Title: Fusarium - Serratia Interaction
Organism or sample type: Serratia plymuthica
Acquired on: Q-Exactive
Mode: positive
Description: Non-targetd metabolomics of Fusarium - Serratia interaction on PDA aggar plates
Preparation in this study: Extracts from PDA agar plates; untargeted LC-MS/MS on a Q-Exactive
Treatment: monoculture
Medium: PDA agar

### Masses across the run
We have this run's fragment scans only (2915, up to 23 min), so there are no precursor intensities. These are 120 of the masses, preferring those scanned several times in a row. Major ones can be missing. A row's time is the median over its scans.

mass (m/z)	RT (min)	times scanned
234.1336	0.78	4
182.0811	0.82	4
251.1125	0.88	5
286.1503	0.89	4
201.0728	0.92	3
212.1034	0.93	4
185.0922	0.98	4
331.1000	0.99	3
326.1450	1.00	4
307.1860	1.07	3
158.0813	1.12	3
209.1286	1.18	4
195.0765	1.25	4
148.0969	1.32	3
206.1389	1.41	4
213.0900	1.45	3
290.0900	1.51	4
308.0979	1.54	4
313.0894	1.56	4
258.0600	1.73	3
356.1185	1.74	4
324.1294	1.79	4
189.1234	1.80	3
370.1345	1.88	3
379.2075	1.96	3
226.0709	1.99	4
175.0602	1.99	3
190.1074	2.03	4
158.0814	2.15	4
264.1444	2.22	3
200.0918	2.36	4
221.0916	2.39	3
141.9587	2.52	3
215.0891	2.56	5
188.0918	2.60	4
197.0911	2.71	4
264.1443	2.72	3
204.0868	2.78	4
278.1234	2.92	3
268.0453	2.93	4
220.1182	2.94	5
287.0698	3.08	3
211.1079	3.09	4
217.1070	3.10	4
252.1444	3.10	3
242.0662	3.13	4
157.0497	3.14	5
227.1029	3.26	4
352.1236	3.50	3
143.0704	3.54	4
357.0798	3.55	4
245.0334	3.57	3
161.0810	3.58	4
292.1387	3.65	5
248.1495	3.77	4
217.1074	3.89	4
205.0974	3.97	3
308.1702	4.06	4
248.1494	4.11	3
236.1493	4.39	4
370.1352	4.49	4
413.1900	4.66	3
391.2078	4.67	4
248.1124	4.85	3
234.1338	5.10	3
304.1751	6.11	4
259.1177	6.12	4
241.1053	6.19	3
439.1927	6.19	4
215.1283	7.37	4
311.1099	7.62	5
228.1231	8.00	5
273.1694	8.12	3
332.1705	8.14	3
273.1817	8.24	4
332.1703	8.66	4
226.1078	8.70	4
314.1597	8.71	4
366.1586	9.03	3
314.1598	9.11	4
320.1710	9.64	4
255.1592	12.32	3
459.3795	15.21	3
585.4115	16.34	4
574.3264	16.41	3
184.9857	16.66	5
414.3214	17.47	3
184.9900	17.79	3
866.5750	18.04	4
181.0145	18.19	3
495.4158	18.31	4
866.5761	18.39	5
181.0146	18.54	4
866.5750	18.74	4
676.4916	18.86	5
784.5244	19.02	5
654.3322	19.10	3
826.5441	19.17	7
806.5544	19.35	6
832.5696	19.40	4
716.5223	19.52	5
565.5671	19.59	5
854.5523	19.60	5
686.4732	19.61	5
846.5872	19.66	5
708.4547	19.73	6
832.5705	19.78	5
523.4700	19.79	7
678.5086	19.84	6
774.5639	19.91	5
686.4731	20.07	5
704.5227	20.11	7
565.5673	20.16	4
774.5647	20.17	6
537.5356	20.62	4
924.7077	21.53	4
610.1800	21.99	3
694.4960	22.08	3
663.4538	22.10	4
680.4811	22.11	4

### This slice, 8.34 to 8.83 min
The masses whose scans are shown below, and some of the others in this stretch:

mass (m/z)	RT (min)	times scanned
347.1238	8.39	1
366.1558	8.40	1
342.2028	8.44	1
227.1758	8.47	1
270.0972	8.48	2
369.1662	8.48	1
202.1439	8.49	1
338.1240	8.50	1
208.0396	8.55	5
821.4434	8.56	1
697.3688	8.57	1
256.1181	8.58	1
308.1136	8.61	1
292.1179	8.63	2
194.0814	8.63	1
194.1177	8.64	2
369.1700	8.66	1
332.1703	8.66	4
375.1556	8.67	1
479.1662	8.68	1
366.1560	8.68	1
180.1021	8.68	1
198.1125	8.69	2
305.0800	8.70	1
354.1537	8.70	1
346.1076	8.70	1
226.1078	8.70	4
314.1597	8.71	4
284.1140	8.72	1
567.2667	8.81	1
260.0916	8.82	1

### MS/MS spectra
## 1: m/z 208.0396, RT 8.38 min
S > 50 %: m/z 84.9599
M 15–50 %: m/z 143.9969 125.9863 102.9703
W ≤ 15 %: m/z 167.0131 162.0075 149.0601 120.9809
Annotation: Probably not a sample metabolite as such: calcium adduct ion, CaC7H10N3O2+. (p = 0.80)

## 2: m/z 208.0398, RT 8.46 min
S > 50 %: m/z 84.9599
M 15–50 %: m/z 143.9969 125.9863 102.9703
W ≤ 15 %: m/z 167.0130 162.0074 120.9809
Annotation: Probably not a sample metabolite as such: calcium adduct ion, CaC7H10N3O2+. (p = 0.80)

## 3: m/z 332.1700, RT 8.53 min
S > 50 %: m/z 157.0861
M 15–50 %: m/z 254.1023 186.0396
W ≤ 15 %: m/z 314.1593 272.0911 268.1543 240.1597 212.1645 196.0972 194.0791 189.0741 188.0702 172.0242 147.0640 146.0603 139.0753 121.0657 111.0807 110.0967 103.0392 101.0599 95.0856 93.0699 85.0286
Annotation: Ion formula C15H26NO7+; adduct and structure open. (p = 1.00).
Peak assignments:
85.0286 C4H5O2+
93.0699 C7H9+
95.0856 C7H11+
103.0392 C4H7O3+
111.0807 C7H11O+
139.0753 C8H11O2+
157.0861 C8H13O3+
172.0242 C6H6NO5+
186.0396 C7H8NO5+
240.1597 C13H22NO3+
254.1023 C12H16NO5+

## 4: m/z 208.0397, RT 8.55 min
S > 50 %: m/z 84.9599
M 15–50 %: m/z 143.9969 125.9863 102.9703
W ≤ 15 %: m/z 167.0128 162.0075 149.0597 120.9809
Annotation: Probably not a sample metabolite as such: calcium adduct ion, CaC7H10N3O2+. (p = 0.80)

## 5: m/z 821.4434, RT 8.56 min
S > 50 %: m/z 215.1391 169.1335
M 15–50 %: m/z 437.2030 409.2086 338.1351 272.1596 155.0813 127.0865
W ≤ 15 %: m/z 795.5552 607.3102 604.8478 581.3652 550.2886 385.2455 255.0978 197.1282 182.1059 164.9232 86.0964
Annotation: Ion C38H61N8O12+, likely [M+H]+ of C38H60N8O12; structure open. (p = 0.93). Class: Polypeptides.
Peak assignments:
86.0964 C5H12N+
127.0865 C6H11N2O+
155.0813 C7H11N2O2+
169.1335 C9H17N2O+
197.1282 C10H17N2O2+
215.1391 C10H19N2O3+
Ranked candidates for C38H60N8O12 [M+H]+:
CC(C)CC(NC(=O)C(NC(=O)C1CCCN1C(=O)C(CCC(=O)O)NC(=O)C1CCC(=O)N1)C(C)C)C(=O)NCC(=O)N1CCCC1C(=O)NC(C(=O)O)C(C)C (in silico) (0.17)
something else (0.83)

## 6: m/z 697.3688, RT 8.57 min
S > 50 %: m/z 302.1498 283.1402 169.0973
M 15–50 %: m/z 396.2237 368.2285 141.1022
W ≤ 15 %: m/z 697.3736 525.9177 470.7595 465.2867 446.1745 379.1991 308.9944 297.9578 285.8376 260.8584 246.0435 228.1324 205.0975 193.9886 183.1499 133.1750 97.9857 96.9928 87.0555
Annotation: Ion C34H49N8O8+, likely [M+H]+ of C34H48N8O8; structure open. (p = 0.95).
Peak assignments:
87.0555 C3H7N2O+
141.1022 C7H13N2O+
169.0973 C8H13N2O2+
205.0975 C11H13N2O2+
302.1498 C16H20N3O3+
396.2237 C18H30N5O5+
697.3736 C34H49N8O8+ (precursor)
Ranked candidates for C34H48N8O8 [M+H]+:
CCC(C)C(NC(=O)C(CC(N)=O)NC(=O)C(C)NC(=O)C1CCCN1)C(=O)N1CCCC1C(=O)NC(Cc1c[nH]c2ccccc12)C(=O)O (in silico) (0.17)
something else (0.83)

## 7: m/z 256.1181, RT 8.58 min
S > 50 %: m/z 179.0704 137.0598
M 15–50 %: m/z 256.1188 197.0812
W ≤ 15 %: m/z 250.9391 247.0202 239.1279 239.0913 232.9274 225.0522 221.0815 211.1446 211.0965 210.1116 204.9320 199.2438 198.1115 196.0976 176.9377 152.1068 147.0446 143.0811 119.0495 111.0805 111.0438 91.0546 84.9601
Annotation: Tentative composition C12H18NO5+. (p = 0.69).
Peak assignments:
111.0438 C6H7O2+
119.0495 C8H7O+
137.0598 C8H9O2+
179.0704 C10H11O3+
197.0812 C10H13O4+
211.0965 C11H15O4+
221.0815 C12H13O4+
239.0913 C12H15O5+
256.1188 C12H18NO5+ (precursor)

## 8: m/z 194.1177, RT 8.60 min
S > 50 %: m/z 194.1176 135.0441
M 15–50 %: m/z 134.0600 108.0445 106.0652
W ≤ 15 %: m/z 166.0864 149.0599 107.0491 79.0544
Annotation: Ion formula C11H16NO2+; adduct and structure open. (p = 1.00).
Peak assignments:
79.0544 C6H7+
106.0652 C7H8N+
107.0491 C7H7O+
108.0445 C6H6NO+
134.0600 C8H8NO+
135.0441 C8H7O2+
166.0864 C9H12NO2+
194.1176 C11H16NO2+ (precursor)

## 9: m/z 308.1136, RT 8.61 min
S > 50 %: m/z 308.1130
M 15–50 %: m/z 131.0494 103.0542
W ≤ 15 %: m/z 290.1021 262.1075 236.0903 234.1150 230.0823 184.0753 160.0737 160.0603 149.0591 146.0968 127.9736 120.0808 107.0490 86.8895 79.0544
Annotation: Ion formula C15H18NO6+; adduct and structure open. (p = 0.94).
Peak assignments:
79.0544 C6H7+
103.0542 C8H7+
107.0490 C7H7O+
120.0808 C8H10N+
131.0494 C9H7O+
146.0968 C10H12N+
149.0591 C9H9O2+
160.0603 C6H10NO4+
184.0753 C12H10NO+
230.0823 C13H12NO3+
262.1075 C14H16NO4+
290.1021 C15H16NO5+
308.1130 C15H18NO6+ (precursor)

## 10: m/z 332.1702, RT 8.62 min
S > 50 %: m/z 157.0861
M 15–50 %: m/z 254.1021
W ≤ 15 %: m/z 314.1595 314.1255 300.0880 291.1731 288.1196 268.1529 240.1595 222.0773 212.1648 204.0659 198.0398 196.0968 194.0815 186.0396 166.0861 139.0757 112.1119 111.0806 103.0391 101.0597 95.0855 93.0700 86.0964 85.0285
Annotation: Ion C15H26NO7+, likely [M+H]+ of C15H25NO7; structure open. (p = 0.90).
Peak assignments:
93.0700 C7H9+
95.0855 C7H11+
103.0391 C4H7O3+
111.0806 C7H11O+
139.0757 C8H11O2+
157.0861 C8H13O3+
212.1648 C12H22NO2+
240.1595 C13H22NO3+
254.1021 C12H16NO5+
314.1595 C15H24NO6+

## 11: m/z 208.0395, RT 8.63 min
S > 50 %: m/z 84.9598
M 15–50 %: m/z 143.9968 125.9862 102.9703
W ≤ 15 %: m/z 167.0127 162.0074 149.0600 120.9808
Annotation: Probably not a sample metabolite as such: calcium adduct ion, CaC7H10N3O2+. (p = 0.80)

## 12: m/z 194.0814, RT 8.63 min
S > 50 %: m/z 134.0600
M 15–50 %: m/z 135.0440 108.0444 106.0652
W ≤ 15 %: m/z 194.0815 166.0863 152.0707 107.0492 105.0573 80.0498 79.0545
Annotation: Ion formula C10H12NO3+; adduct and structure open. (p = 0.99).
Peak assignments:
79.0545 C6H7+
106.0652 C7H8N+
108.0444 C6H6NO+
134.0600 C8H8NO+
135.0440 C8H7O2+
166.0863 C9H12NO2+
194.0815 C10H12NO3+ (precursor)

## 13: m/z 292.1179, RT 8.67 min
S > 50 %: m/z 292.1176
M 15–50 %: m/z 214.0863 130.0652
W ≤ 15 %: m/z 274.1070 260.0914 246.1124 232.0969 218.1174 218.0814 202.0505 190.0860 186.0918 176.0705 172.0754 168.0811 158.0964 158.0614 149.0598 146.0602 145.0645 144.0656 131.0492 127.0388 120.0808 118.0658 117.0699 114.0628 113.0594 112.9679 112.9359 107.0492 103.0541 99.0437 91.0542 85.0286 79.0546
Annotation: Ion formula C15H18NO5+; adduct and structure open. (p = 1.00). Class: Carboxylic acids and derivatives.
Peak assignments:
85.0286 C4H5O2+
91.0542 C7H7+
103.0541 C8H7+
107.0492 C7H7O+
120.0808 C8H10N+
127.0388 C6H7O3+
130.0652 C9H8N+
131.0492 C9H7O+
144.0656 C6H10NO3+
146.0602 C9H8NO+
158.0964 C11H12N+
172.0754 C11H10NO+
176.0705 C10H10NO2+
186.0918 C12H12NO+
214.0863 C13H12NO2+
218.0814 C12H12NO3+
232.0969 C13H14NO3+
246.1124 C14H16NO3+
260.0914 C14H14NO4+
274.1070 C15H16NO4+
292.1176 C15H18NO5+ (precursor)

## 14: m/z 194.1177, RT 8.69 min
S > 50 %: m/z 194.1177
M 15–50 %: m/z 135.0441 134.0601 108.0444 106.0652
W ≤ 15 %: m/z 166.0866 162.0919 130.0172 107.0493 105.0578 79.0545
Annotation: Ion formula C11H16NO2+; adduct and structure open. (p = 1.00).
Peak assignments:
79.0545 C6H7+
106.0652 C7H8N+
107.0493 C7H7O+
108.0444 C6H6NO+
134.0601 C8H8NO+
135.0441 C8H7O2+
166.0866 C9H12NO2+
194.1177 C11H16NO2+ (precursor)

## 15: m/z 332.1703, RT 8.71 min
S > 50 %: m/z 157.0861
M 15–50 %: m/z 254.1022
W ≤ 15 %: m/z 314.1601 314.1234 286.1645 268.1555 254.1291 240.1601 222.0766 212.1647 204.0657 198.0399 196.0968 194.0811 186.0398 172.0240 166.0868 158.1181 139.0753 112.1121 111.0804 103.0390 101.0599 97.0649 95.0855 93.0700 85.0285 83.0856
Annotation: Ion C15H26NO7+, likely [M+H]+ of C15H25NO7; structure open. (p = 0.91).
Peak assignments:
93.0700 C7H9+
95.0855 C7H11+
101.0599 C5H9O2+
103.0390 C4H7O3+
111.0804 C7H11O+
112.1121 C7H14N+
139.0753 C8H11O2+
157.0861 C8H13O3+
186.0398 C7H8NO5+
196.0968 C10H14NO3+
212.1647 C12H22NO2+
240.1601 C13H22NO3+
254.1022 C12H16NO5+
268.1555 C14H22NO4+
314.1601 C15H24NO6+

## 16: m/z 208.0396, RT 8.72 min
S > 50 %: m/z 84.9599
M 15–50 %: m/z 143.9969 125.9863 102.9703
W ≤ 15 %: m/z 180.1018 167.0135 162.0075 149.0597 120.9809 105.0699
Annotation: Probably not a sample metabolite as such: calcium adduct ion, CaC7H10N3O2+. (p = 0.80)

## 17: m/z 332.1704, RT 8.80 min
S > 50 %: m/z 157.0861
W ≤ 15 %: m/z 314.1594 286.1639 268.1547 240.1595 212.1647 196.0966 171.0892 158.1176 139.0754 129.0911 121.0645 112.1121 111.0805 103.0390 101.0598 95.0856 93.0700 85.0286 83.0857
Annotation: Ion formula C15H26NO7+; adduct and structure open. (p = 1.00).
Peak assignments:
85.0286 C4H5O2+
93.0700 C7H9+
95.0856 C7H11+
101.0598 C5H9O2+
103.0390 C4H7O3+
111.0805 C7H11O+
112.1121 C7H14N+
139.0754 C8H11O2+
157.0861 C8H13O3+
212.1647 C12H22NO2+
240.1595 C13H22NO3+
314.1594 C15H24NO6+

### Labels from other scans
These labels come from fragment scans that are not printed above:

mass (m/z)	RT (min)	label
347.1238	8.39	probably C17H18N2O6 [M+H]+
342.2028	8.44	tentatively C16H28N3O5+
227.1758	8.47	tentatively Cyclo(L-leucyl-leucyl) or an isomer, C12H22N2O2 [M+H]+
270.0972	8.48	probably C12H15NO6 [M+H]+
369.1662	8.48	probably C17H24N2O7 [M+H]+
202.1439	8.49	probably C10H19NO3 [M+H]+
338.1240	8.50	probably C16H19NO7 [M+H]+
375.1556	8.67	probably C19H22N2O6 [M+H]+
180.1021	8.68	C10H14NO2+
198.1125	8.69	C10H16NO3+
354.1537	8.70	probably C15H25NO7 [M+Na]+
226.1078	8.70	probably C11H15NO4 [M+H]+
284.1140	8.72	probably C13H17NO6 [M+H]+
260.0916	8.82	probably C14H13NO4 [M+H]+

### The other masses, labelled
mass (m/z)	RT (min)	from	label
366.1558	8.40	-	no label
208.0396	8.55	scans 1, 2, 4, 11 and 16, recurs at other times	probably a calcium adduct ion (perhaps background, or a peak's tail)
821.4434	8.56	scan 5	probably C38H60N8O12 [M+H]+
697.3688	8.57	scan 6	probably C34H48N8O8 [M+H]+
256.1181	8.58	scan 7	tentatively C12H18NO5+
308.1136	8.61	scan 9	C15H18NO6+
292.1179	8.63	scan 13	C15H18NO5+
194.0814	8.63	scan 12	C10H12NO3+
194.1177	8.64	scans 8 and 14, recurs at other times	C11H16NO2+ (perhaps background, or a peak's tail)
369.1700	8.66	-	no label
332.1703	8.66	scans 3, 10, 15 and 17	probably C15H25NO7 [M+H]+
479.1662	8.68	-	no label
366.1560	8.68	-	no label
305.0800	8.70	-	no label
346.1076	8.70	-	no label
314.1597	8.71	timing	probably [M+H-H2O]+ of the molecule that gives 332.1703 (C15H25NO7)
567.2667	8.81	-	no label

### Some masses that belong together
- At 8.66 min, 2 masses probably come from one molecule, C15H25NO7: 332.1703 [M+H]+ and 314.1597 [M+H-H2O]+.